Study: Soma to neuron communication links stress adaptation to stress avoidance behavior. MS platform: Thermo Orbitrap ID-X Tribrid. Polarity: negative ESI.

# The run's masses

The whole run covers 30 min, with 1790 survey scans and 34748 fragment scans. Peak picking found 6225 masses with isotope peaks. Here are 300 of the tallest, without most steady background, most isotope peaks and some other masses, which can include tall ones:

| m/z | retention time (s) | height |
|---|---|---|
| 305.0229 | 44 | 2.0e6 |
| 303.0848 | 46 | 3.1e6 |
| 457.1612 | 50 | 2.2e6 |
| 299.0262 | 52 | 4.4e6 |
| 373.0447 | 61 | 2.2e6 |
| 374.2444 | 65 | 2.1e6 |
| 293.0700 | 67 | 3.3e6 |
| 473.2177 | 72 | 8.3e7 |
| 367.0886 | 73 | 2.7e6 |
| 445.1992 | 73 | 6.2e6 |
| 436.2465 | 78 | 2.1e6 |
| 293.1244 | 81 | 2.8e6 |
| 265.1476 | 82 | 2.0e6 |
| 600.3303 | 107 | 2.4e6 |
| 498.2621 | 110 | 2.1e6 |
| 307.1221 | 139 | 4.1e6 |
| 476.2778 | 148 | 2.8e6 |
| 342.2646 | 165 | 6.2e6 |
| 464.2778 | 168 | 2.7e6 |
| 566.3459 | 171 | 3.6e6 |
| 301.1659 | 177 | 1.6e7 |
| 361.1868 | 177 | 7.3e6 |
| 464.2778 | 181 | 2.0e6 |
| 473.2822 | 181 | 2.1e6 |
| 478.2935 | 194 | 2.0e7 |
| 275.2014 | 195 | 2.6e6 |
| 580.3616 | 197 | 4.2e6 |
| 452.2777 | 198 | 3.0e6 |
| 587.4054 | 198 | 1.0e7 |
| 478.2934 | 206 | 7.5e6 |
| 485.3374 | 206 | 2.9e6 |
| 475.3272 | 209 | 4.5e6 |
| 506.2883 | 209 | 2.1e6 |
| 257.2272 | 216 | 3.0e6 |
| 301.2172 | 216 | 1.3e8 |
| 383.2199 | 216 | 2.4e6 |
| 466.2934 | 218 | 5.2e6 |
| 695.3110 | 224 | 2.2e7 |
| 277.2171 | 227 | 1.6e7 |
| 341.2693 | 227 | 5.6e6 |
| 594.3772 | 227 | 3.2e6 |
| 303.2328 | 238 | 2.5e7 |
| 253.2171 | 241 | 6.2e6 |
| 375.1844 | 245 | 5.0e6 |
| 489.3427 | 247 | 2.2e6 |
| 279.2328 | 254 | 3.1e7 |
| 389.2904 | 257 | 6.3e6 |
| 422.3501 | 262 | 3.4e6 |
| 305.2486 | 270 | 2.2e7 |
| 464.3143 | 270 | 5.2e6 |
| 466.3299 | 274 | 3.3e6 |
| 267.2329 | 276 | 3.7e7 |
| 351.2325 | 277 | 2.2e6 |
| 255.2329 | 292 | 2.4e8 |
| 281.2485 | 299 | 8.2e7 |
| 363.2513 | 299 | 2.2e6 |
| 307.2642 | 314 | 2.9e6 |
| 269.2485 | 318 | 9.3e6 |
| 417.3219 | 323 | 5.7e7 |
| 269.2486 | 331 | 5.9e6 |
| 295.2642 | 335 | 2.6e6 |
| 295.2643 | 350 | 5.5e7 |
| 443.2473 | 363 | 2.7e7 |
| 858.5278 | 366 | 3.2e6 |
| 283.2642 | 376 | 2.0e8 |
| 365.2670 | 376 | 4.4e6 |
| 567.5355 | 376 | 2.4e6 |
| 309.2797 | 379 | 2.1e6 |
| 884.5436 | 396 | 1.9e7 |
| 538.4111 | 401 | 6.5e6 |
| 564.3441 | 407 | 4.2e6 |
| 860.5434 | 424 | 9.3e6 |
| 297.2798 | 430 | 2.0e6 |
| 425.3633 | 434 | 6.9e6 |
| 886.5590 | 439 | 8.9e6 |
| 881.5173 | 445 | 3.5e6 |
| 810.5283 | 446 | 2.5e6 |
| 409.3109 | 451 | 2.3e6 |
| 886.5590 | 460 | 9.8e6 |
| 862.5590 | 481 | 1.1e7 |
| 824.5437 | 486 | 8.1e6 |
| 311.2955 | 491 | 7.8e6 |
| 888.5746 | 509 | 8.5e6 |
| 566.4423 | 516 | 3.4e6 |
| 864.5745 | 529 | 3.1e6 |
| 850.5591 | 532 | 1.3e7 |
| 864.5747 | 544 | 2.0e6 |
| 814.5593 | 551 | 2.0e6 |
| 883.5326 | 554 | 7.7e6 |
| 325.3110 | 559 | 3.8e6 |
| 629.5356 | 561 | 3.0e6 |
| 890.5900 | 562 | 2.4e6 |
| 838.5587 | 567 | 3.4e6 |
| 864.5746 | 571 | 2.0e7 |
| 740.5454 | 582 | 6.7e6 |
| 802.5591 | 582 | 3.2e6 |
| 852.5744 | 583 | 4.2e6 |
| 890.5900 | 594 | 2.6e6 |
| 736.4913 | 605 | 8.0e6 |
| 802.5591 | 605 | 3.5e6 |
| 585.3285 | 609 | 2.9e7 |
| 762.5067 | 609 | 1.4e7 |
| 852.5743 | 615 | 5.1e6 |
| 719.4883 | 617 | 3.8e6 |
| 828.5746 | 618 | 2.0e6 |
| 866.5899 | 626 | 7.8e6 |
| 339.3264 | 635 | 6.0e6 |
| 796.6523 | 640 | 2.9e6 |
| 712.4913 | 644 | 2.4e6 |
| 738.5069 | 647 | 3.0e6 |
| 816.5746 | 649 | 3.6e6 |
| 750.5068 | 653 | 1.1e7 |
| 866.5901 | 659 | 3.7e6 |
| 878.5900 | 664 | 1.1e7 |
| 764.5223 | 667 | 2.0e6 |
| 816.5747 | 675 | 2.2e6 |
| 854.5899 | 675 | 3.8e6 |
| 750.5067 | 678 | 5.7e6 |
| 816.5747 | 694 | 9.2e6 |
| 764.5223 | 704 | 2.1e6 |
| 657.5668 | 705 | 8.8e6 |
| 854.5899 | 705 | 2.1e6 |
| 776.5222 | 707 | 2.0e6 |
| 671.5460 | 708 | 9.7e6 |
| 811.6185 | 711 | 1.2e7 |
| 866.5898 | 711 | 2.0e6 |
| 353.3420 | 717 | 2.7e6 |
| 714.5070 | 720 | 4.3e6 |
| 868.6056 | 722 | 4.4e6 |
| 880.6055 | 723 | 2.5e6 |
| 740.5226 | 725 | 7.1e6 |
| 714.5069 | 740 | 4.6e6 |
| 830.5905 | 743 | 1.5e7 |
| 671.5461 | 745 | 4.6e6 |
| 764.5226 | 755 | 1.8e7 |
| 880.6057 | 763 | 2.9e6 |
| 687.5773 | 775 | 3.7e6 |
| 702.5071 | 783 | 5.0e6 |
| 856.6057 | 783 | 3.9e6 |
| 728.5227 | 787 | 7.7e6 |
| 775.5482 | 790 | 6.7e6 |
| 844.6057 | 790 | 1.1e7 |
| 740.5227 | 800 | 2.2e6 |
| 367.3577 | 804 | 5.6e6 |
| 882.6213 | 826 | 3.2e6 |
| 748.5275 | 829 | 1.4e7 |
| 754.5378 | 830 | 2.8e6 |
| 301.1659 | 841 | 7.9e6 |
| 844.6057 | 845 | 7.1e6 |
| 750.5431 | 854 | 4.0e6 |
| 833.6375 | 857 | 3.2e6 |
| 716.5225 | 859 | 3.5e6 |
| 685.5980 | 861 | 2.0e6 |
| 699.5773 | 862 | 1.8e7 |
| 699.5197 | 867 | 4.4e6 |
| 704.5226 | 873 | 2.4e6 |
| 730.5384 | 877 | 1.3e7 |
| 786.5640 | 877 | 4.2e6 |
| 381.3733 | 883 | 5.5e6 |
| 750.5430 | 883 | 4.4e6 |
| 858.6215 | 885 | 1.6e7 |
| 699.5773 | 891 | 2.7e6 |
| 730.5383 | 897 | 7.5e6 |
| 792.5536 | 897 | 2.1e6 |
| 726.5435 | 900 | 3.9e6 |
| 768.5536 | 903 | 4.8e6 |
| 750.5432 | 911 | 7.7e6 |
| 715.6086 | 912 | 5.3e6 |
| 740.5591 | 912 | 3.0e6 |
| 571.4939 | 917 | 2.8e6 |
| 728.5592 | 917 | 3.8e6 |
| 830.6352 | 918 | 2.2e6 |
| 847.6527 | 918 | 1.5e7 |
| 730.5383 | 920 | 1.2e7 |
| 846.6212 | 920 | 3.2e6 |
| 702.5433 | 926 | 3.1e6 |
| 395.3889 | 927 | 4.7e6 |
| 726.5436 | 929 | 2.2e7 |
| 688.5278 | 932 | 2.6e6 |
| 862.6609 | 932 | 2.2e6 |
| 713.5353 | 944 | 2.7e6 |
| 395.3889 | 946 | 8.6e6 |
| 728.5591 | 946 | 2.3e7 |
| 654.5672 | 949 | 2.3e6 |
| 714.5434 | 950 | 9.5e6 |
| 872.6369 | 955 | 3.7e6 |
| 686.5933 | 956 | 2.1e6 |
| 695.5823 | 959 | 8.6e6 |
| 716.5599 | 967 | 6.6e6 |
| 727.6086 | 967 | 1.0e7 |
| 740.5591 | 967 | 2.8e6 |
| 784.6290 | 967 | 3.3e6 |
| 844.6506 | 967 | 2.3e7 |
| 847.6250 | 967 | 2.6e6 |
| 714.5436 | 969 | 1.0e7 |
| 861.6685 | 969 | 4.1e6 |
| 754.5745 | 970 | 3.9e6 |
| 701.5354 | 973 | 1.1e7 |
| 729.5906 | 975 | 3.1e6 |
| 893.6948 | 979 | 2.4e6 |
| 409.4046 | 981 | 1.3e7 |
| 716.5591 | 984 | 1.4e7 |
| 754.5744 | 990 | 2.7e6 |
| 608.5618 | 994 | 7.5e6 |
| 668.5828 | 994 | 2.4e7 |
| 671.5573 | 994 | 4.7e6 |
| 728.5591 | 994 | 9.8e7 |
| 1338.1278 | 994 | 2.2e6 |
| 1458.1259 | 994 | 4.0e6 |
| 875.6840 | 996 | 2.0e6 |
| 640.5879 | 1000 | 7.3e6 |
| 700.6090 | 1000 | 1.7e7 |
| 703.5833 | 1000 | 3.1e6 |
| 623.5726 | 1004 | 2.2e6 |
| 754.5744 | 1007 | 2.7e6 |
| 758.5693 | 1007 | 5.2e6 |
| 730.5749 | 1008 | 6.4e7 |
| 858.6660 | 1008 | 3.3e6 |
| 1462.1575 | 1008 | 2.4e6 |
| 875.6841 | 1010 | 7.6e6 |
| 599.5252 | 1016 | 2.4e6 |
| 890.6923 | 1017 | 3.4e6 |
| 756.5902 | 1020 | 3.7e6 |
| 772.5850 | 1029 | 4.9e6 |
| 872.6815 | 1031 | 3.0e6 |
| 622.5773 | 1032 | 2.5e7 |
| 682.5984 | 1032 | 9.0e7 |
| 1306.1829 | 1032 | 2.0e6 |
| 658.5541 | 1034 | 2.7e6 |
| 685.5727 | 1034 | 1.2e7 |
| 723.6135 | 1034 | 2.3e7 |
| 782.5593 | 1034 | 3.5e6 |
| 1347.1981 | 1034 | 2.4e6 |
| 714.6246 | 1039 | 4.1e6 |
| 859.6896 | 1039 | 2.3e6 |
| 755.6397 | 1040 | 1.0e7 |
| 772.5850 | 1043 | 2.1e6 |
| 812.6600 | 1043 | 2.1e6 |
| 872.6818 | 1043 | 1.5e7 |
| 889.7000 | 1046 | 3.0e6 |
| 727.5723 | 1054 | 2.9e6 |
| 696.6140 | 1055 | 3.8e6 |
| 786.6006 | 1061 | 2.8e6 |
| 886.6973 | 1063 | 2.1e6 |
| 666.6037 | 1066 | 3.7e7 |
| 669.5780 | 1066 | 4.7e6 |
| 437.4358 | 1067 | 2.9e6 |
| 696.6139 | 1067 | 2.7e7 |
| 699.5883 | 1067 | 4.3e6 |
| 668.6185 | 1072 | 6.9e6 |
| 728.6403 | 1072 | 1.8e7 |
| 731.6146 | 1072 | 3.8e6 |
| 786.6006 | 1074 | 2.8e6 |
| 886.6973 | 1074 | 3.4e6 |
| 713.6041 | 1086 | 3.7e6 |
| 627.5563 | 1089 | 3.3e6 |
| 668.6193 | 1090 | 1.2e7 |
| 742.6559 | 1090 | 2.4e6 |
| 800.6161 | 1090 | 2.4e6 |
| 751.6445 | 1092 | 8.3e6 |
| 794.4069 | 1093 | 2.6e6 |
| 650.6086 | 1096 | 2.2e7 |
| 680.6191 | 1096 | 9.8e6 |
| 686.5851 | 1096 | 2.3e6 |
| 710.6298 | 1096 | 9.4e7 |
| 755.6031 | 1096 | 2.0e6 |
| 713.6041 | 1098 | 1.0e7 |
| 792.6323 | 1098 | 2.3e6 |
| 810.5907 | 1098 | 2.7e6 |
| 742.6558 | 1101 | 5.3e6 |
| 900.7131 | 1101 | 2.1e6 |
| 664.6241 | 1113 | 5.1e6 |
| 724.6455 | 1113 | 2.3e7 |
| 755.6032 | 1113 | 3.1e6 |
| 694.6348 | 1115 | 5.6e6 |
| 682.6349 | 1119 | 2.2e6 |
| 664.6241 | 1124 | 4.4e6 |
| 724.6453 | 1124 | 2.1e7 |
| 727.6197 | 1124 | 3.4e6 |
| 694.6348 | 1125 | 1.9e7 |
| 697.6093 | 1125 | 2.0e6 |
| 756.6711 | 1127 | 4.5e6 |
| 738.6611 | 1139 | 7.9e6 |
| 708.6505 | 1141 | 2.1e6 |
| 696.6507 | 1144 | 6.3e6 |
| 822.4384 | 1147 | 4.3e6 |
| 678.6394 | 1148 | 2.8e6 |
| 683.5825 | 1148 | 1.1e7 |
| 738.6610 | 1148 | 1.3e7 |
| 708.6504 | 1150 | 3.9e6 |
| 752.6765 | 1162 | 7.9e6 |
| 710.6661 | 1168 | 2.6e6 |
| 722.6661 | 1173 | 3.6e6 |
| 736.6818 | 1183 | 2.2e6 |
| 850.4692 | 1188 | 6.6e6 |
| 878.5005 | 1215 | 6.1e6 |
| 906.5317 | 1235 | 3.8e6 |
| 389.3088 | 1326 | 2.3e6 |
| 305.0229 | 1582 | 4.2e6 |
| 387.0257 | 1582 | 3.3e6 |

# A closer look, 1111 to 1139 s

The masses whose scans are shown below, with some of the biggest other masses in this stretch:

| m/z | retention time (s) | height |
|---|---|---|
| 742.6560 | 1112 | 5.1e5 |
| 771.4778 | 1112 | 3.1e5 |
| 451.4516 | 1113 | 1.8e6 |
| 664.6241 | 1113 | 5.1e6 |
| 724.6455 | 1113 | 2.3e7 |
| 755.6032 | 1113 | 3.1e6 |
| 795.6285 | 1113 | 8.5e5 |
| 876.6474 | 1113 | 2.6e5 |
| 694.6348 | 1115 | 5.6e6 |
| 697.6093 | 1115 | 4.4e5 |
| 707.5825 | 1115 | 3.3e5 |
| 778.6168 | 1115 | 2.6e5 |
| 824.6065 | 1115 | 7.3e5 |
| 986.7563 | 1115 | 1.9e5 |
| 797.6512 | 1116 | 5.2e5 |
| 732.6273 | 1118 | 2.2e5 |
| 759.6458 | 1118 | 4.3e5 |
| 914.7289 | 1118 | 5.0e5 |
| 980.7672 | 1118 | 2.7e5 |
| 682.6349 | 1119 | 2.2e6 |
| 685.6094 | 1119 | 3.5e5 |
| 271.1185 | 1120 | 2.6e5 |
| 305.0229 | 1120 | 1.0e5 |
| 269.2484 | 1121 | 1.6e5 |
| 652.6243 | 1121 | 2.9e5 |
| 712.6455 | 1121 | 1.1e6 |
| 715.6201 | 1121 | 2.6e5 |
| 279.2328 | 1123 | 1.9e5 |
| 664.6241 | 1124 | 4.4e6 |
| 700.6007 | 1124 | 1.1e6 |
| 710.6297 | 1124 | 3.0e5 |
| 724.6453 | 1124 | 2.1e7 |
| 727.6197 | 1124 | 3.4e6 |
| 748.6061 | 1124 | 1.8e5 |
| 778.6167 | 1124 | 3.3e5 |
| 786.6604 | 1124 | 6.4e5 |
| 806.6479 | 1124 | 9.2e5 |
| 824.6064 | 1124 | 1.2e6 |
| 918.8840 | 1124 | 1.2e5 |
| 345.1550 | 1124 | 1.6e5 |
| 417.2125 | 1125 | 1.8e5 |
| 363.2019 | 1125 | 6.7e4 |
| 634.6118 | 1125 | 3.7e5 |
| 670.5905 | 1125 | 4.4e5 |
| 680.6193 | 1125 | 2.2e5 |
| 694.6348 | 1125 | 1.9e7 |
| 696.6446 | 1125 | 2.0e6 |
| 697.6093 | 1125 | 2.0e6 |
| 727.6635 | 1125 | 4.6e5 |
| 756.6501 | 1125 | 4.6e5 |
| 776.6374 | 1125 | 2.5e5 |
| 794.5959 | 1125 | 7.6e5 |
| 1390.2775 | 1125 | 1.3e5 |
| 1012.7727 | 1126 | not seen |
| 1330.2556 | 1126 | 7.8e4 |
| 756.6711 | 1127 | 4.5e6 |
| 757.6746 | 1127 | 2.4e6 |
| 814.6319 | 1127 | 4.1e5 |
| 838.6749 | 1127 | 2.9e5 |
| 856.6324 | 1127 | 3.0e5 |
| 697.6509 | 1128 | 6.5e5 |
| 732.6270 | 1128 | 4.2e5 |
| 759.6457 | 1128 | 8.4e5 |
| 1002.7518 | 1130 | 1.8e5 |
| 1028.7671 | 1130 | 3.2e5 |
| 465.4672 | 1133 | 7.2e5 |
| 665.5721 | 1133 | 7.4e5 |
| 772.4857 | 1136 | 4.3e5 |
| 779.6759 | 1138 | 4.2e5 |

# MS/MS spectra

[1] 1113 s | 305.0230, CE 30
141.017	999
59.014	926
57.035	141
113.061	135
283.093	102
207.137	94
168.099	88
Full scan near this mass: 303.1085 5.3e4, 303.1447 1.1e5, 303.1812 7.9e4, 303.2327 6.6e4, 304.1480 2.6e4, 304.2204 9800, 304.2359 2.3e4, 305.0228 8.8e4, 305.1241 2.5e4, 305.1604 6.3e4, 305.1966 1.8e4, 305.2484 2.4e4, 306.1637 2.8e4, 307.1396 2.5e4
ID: Likely salt cluster ion: C8H12O8Na3-. The spectrum may be mixed.

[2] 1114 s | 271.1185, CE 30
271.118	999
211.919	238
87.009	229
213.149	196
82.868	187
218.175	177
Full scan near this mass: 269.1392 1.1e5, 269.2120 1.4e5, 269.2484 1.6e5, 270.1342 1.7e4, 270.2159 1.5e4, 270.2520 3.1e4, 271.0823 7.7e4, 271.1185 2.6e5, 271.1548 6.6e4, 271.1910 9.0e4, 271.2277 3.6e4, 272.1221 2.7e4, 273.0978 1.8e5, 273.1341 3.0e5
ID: Best ion formula, uncertain: C13H19O6-. This scan alone may not settle the call. The spectrum may be mixed.

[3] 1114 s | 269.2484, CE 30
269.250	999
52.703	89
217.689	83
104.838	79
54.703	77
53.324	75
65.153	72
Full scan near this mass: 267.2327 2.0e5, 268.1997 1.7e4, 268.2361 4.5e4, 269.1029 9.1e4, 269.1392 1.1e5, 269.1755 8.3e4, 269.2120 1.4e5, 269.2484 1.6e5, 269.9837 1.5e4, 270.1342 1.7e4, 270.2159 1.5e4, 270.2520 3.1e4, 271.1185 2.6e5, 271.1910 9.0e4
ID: Best ion formula, uncertain: C17H33O2-. May be an in-source fragment. The spectrum may be mixed.

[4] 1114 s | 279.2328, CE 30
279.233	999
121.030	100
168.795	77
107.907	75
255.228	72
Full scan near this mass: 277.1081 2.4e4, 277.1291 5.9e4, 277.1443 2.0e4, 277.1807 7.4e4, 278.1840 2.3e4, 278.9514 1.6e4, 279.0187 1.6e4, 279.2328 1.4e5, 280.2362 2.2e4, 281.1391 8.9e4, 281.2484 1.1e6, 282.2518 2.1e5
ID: Best ion formula, uncertain: C18H31O2-. Another ion of the same compound would help confirm this.

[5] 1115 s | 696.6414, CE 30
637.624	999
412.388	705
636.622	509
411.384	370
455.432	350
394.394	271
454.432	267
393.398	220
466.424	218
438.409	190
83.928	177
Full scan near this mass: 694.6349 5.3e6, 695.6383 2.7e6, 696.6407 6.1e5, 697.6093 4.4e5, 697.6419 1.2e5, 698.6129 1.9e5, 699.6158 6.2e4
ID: Best ion formula, uncertain: C43H84NO5-. The selected precursor is its M+2 isotope peak.

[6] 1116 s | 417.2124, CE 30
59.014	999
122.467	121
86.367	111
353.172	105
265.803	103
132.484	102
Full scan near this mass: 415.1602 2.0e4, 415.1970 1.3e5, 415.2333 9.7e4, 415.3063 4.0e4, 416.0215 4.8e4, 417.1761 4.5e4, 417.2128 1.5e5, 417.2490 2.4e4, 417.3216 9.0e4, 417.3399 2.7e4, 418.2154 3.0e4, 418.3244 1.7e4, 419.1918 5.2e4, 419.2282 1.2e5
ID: Best ion formula, uncertain: C20H33O9-. The spectrum may be mixed.
Assigned peaks:
  59.014 C2H3O2-

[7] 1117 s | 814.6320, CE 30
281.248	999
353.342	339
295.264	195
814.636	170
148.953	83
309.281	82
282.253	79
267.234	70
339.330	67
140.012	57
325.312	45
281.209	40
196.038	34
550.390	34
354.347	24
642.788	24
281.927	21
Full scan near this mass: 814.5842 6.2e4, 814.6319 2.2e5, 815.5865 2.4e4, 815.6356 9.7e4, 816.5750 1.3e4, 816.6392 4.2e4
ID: [M-H]- of PE 18:1_23:0, C46H90NO8P (rule-based lipid annotation). Chain lengths come from the fragments; sn-positions and double-bond positions are open.
Assigned peaks:
  140.012 C2H7NO4P-
  281.248 C18H33O2-
  295.264 C19H35O2-
  309.281 C20H37O2-
  353.342 C23H45O2-
  814.636 C46H89NO8P- (precursor)

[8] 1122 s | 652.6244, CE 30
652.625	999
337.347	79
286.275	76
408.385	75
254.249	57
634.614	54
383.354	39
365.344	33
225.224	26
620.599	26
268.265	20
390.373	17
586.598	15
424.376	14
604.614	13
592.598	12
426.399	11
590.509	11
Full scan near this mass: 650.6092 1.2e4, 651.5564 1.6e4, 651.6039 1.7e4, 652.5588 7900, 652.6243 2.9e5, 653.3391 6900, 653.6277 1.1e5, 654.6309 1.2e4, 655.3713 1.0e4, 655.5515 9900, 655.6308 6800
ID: Ion C41H82NO4-, likely [M-H]- of C41H83NO4; structure open.
Assigned peaks:
  254.249 C16H32NO-
  268.265 C17H34NO-
  286.275 C17H36NO2-
  337.347 C23H45O-
  408.385 C26H50NO2-
  620.599 C40H78NO3- (loss of CH4O)
  634.614 C41H80NO3- (loss of H2O)
  652.625 C41H82NO4- (precursor)

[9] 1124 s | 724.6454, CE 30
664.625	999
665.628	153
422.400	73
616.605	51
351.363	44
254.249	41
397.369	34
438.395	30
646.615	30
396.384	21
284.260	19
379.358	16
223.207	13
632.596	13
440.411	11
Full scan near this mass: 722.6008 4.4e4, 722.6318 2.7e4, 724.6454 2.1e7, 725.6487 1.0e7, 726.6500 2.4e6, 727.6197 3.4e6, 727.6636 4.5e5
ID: The ion is C44H86NO6-.
Assigned peaks:
  254.249 C16H32NO-
  351.363 C24H47O-
  422.400 C27H52NO2-
  616.605 C41H78NO2-
  664.625 C42H82NO4- (loss of C2H4O2)

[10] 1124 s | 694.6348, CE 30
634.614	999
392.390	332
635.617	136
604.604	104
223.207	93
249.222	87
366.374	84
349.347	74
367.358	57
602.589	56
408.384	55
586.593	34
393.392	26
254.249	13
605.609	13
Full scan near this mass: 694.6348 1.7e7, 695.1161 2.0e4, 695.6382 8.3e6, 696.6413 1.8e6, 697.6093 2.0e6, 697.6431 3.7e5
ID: C41H81NO3, [M+CH3COO]-: Cer 41:1;O2 or an isomer (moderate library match). Only the total of carbons and double bonds is known. Class: ceramide.
Assigned peaks:
  223.207 C15H27O-
  249.222 C17H29O-
  366.374 C24H48NO-
  367.358 C24H47O2-
  392.390 C26H50NO-
  586.593 C40H76NO-
  604.604 C40H78NO2- (loss of C3H6O3)
  634.614 C41H80NO3- (loss of C2H4O2)

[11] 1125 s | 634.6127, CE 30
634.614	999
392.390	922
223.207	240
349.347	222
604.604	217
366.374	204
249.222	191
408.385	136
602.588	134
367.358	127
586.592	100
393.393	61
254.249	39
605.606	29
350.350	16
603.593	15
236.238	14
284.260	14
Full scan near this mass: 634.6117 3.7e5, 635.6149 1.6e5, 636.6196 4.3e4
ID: Appears at about the same time as scan 10, and the two masses fit one molecule, C41H81NO3, as [M+CH3COO]- there and [M-H]- here. That would make the ion C41H80NO3-.
Assigned peaks:
  223.207 C15H27O-
  249.222 C17H29O-
  254.249 C16H32NO-
  349.347 C24H45O-
  366.374 C24H48NO-
  367.358 C24H47O2-
  392.390 C26H50NO-
  408.385 C26H50NO2-
  586.592 C40H76NO- (loss of CH4O2)
  602.588 C40H76NO2- (loss of CH4O)
  604.604 C40H78NO2- (loss of CH2O)
  634.614 C41H80NO3- (precursor)

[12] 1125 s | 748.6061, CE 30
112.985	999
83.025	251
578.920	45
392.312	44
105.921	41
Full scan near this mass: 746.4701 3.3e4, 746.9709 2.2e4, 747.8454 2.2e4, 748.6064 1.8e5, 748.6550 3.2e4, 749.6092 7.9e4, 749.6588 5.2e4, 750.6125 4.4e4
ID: Comes out with scan 10, and the two masses fit one molecule, C41H81NO3, as [M+CH3COO]- there and [M+CF3COO]- here. The ion is then C43H81F3NO5-.
Assigned peaks:
  112.985 C2F3O2-

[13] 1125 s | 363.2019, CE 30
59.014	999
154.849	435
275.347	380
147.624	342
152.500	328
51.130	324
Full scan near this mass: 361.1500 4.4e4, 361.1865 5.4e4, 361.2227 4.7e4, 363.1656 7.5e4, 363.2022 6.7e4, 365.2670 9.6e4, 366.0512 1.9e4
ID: The ion is C17H31O8-. This scan alone may not settle the call. Some main peaks are unassigned, so the spectrum may be mixed. The spectrum may be mixed.

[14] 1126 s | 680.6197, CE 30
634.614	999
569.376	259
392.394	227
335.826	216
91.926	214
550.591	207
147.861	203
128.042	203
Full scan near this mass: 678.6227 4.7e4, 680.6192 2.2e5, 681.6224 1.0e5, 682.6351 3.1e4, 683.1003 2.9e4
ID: Elutes with scan 10, and the two masses fit one molecule, C41H81NO3, as [M+CH3COO]- there and [M+HCOO]- here. So this ion is probably C42H82NO5-.

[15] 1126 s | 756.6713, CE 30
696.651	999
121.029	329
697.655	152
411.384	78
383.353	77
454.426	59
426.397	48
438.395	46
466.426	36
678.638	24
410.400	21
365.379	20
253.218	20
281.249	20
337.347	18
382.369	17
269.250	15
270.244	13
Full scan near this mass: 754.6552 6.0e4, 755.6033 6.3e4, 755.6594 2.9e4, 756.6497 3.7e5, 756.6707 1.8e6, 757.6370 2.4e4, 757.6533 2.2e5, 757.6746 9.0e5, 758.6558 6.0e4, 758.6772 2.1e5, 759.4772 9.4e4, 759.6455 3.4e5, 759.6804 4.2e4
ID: Ion C45H90NO7-, likely [M+CH3COO]- of C43H87NO5; structure open. Likely class: Sphingolipids.
Assigned peaks:
  121.029 C7H5O2-
  383.353 C24H47O3-
  411.384 C26H51O3-
  438.395 C27H52NO3-
  454.426 C28H56NO3-
  696.651 C43H86NO5- (loss of C2H4O2)

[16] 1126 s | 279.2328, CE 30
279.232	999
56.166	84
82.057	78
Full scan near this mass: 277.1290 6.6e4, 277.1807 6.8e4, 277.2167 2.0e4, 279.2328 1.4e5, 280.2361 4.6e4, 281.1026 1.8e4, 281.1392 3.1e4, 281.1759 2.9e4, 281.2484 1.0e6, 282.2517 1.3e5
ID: Best ion formula, uncertain: C18H31O2-. Another ion of the same compound would help confirm this.

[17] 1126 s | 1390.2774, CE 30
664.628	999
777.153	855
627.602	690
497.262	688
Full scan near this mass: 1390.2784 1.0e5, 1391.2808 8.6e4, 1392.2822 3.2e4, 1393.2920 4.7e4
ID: Best ion formula, uncertain: C86H169N2O10-. Another ion of the same compound would help confirm this. Some main peaks are unassigned, so the spectrum may be mixed.

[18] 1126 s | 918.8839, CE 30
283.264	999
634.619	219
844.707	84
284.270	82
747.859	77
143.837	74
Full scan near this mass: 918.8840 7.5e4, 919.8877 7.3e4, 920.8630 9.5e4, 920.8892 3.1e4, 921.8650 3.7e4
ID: Best ion formula, uncertain: C59H116NO5-. This scan alone may not settle the call.
Assigned peaks:
  283.264 C18H35O2-

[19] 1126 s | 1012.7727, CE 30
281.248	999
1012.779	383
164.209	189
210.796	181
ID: Ion C61H107NO8P-, likely [M-H]- of C61H108NO8P; structure open. Likely class: Glycerophospholipids.
Assigned peaks:
  281.248 C18H33O2-
  1012.779 C61H107NO8P- (precursor)
Possible structures for C61H108NO8P [M-H]- (probability):
  CCCCCC=CCC=CCC=CCC=CCCCC(=O)NCCOP(=O)(O)OCC(COC=CCCCCCCCCC=CCCCCCC)OC(=O)CCCCC=CCCCCCCCCCCC, p=9%
  CCCCC=CCCCCCCCCCCC=COCC(COP(=O)(O)OCCNC(=O)CCCC=CCC=CCC=CCC=CCCCCC)OC(=O)CCCCC=CCCCCCCCCCCC, p=7%
  CCCCCC=CCC=CCC=CCC=CCCCC(=O)NCCOP(=O)(O)OCC(COC=CCCCCCCC=CCCCCCCCC)OC(=O)CCCCC=CCCCCCCCCCCC, p=7%
  something else, p=77%

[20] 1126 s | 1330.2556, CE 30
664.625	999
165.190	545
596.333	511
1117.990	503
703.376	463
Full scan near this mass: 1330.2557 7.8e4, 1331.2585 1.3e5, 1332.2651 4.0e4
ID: Best ion formula, uncertain: C84H165N2O8-. Another ion of the same compound would help confirm this. Some main peaks are unassigned, so the spectrum may be mixed.

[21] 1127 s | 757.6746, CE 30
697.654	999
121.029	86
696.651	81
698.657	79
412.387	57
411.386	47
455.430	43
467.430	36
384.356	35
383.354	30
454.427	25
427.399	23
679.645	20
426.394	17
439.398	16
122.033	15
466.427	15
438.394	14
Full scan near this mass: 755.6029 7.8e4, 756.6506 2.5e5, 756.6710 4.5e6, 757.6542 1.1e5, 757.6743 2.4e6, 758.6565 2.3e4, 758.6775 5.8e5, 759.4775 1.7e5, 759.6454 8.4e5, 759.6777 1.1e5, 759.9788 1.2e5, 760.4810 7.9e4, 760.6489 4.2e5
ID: Best ion formula, uncertain: C45H90NO7-. The selected precursor is its M+1 isotope peak.

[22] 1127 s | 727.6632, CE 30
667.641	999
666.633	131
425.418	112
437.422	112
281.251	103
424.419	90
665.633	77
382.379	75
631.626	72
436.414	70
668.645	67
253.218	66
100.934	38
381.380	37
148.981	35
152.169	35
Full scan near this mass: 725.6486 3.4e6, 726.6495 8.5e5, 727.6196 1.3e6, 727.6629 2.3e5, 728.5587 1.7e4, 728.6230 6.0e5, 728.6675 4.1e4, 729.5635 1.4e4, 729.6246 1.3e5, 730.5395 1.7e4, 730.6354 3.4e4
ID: The ion is C44H88NO6-. The selected precursor is its M+1 isotope peak. The spectrum may be mixed.

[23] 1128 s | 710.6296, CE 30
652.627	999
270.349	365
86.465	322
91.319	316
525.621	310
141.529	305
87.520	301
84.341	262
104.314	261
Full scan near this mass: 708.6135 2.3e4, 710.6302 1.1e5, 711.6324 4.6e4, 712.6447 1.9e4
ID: Elutes with scan 9, and the two masses fit one molecule, C42H83NO4, as [M+CH3COO]- there and [M+HCOO]- here. The ion is then C43H84NO6-.

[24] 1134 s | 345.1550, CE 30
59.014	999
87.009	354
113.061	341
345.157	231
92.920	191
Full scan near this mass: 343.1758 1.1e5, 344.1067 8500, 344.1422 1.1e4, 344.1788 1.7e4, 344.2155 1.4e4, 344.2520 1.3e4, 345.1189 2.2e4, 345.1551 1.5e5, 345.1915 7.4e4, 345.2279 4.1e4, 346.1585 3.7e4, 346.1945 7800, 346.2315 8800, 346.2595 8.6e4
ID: The ion is C16H25O8-.
Assigned peaks:
  59.014 C2H3O2-
  87.009 C3H3O3-
  113.061 C6H9O2-
  345.157 C16H25O8- (precursor)

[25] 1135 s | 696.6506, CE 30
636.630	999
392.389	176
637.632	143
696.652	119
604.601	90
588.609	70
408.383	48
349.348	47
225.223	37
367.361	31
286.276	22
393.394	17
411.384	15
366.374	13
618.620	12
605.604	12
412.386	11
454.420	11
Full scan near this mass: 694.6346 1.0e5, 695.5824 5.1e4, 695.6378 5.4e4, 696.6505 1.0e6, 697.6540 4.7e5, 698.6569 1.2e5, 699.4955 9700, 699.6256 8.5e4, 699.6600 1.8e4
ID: The ion is C43H86NO5-. Likely class: Sphingolipids.
Assigned peaks:
  349.348 C24H45O-
  392.389 C26H50NO-
  408.383 C26H50NO2-
  588.609 C40H78NO-
  636.630 C41H82NO3- (loss of C2H4O2)
  696.652 C43H86NO5- (precursor)

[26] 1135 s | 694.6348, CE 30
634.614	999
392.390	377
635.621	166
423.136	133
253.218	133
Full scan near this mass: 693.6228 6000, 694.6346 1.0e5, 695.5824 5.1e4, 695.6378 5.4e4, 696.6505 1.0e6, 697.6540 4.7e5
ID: Lipid Cer 41:1;O2 (C41H81NO3, [M+CH3COO]-); chains and positions are not fixed.
Assigned peaks:
  253.218 C16H29O2-
  392.390 C26H50NO-
  634.614 C41H80NO3- (loss of C2H4O2)

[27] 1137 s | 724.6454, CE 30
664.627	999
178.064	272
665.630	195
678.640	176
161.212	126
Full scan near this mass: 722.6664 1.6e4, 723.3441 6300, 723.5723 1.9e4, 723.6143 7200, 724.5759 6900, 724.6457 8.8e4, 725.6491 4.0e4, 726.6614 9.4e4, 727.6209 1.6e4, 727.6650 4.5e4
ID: Best ion formula, uncertain: C44H86NO6-.
Assigned peaks:
  178.064 C10H10O3-•
  664.627 C42H82NO4- (loss of C2H4O2)
  678.640 C43H84NO4- (loss of CH2O2)

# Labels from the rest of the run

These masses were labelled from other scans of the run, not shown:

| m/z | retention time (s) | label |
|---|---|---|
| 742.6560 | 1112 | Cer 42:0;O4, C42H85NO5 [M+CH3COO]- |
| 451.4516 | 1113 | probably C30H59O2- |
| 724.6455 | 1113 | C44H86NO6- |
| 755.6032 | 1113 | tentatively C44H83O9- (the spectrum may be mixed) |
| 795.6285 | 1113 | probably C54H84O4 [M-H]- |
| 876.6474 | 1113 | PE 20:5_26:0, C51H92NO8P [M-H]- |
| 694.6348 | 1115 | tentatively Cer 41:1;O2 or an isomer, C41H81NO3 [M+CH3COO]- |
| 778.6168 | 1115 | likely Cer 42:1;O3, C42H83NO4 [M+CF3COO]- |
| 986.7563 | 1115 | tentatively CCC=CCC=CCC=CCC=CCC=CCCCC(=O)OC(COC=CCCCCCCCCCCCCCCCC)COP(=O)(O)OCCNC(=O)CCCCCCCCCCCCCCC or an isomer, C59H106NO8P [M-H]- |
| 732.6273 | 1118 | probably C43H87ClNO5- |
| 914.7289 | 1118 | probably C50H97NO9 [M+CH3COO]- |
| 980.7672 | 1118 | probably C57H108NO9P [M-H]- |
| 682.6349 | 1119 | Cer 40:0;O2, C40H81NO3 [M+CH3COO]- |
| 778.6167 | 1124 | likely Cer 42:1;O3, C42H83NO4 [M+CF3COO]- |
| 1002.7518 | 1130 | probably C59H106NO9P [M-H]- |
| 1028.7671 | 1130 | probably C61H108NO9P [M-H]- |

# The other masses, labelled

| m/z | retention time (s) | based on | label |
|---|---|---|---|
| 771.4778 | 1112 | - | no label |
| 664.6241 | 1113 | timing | probably [M-H]- of the molecule that gives 778.6168 (likely Cer 42:1;O3) |
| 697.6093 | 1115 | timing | probably [M+NO3]- of the molecule that gives 694.6348 (tentatively Cer 41:1;O2 or an isomer) |
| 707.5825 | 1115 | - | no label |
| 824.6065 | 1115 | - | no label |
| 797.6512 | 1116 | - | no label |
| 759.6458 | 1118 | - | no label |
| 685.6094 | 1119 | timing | probably [M+NO3]- of the molecule that gives 682.6349 (Cer 40:0;O2) |
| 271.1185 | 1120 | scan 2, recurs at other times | tentatively C13H19O6- (the spectrum may be mixed) (perhaps background, or a peak's tail) |
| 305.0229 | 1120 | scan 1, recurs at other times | probably a salt cluster ion (perhaps background, or a peak's tail) |
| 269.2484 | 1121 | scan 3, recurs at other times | tentatively C17H33O2- (the spectrum may be mixed) (perhaps background, or a peak's tail) |
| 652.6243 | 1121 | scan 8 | probably C41H83NO4 [M-H]- |
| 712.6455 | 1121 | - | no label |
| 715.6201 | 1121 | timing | probably [M+NO3]- of the molecule that gives 652.6243 (C41H83NO4) |
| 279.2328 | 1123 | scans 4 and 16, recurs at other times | tentatively C18H31O2- (perhaps background, or a peak's tail) |
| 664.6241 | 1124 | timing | probably [M-H]- of the molecule that gives 778.6167 (likely Cer 42:1;O3) |
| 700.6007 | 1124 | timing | probably [M+Cl]- of the molecule that gives 778.6167 (likely Cer 42:1;O3) |
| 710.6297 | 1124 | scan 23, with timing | probably [M+HCOO]- of the molecule that gives 778.6167 (likely Cer 42:1;O3) |
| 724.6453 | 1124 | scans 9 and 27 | C44H86NO6- |
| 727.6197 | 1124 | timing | probably [M+NO3]- of the molecule that gives 778.6167 (likely Cer 42:1;O3) |
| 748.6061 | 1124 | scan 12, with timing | probably [M+CF3COO]- of the molecule that gives 694.6348 (Cer 41:1;O2) |
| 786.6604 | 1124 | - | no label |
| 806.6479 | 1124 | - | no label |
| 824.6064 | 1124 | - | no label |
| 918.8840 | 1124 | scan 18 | tentatively C59H116NO5- |
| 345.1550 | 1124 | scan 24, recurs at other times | C16H25O8- (perhaps background, or a peak's tail) |
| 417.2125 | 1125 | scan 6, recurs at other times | tentatively C20H33O9- (the spectrum may be mixed) (perhaps background, or a peak's tail) |
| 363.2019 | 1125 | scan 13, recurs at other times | probably C17H31O8- (the spectrum may be mixed) (perhaps background, or a peak's tail) |
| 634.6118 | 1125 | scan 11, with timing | probably [M-H]- of the molecule that gives 694.6348 (Cer 41:1;O2) |
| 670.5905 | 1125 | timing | probably [M+Cl]- of the molecule that gives 694.6348 (Cer 41:1;O2) |
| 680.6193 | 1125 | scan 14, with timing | probably [M+HCOO]- of the molecule that gives 694.6348 (Cer 41:1;O2) |
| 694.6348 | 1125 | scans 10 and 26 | Cer 41:1;O2, C41H81NO3 [M+CH3COO]- |
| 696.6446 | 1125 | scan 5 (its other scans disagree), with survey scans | probably an isotope peak of 694.6348 |
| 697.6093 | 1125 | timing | probably [M+NO3]- of the molecule that gives 694.6348 (Cer 41:1;O2) |
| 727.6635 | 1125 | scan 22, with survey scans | probably an isotope peak of 724.6453 |
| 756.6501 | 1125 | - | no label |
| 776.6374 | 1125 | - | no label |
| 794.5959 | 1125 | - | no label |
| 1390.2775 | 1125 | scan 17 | tentatively C86H169N2O10- (the spectrum may be mixed) |
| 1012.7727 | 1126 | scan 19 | probably C61H108NO8P [M-H]- (not in the survey scan, so doubtful) |
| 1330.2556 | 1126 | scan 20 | tentatively C84H165N2O8- (the spectrum may be mixed) |
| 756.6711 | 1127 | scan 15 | probably C43H87NO5 [M+CH3COO]- |
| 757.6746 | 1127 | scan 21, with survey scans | probably an isotope peak of 756.6711 |
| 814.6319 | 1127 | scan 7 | PE 18:1_23:0, C46H90NO8P [M-H]- |
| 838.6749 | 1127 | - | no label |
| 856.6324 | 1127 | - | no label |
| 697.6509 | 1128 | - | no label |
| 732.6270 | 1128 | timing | probably [M+Cl]- of the molecule that gives 756.6711 (C43H87NO5) |
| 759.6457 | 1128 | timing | probably [M+NO3]- of the molecule that gives 756.6711 (C43H87NO5) |
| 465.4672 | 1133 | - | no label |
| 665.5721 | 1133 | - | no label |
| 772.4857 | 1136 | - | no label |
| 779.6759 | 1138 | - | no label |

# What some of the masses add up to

- At 1115 s, 2 masses probably come from one molecule, likely Cer 42:1;O3 (C42H83NO4): 778.6168 [M+CF3COO]- and 664.6241 [M-H]-.
- At 1115 s, 2 masses probably come from one molecule, tentatively Cer 41:1;O2 or an isomer (C41H81NO3): 694.6348 [M+CH3COO]- and 697.6093 [M+NO3]-.
- At 1119 s, 2 masses probably come from one molecule, Cer 40:0;O2 (C40H81NO3): 682.6349 [M+CH3COO]- and 685.6094 [M+NO3]-.
- At 1121 s, 2 masses probably come from one molecule, C41H83NO4: 652.6243 [M-H]- and 715.6201 [M+NO3]-.
- At 1124 s, 5 masses probably come from one molecule, likely Cer 42:1;O3 (C42H83NO4): 778.6167 [M+CF3COO]-, 664.6241 [M-H]-, 710.6297 [M+HCOO]-, 700.6007 [M+Cl]- and 727.6197 [M+NO3]-.
- At 1125 s, 6 masses probably come from one molecule, Cer 41:1;O2 (C41H81NO3): 694.6348 [M+CH3COO]-, 634.6118 [M-H]-, 680.6193 [M+HCOO]-, 670.5905 [M+Cl]-, 697.6093 [M+NO3]- and 748.6061 [M+CF3COO]-.
- At 1127 s, 3 masses probably come from one molecule, C43H87NO5: 756.6711 [M+CH3COO]-, 732.6270 [M+Cl]- and 759.6457 [M+NO3]-.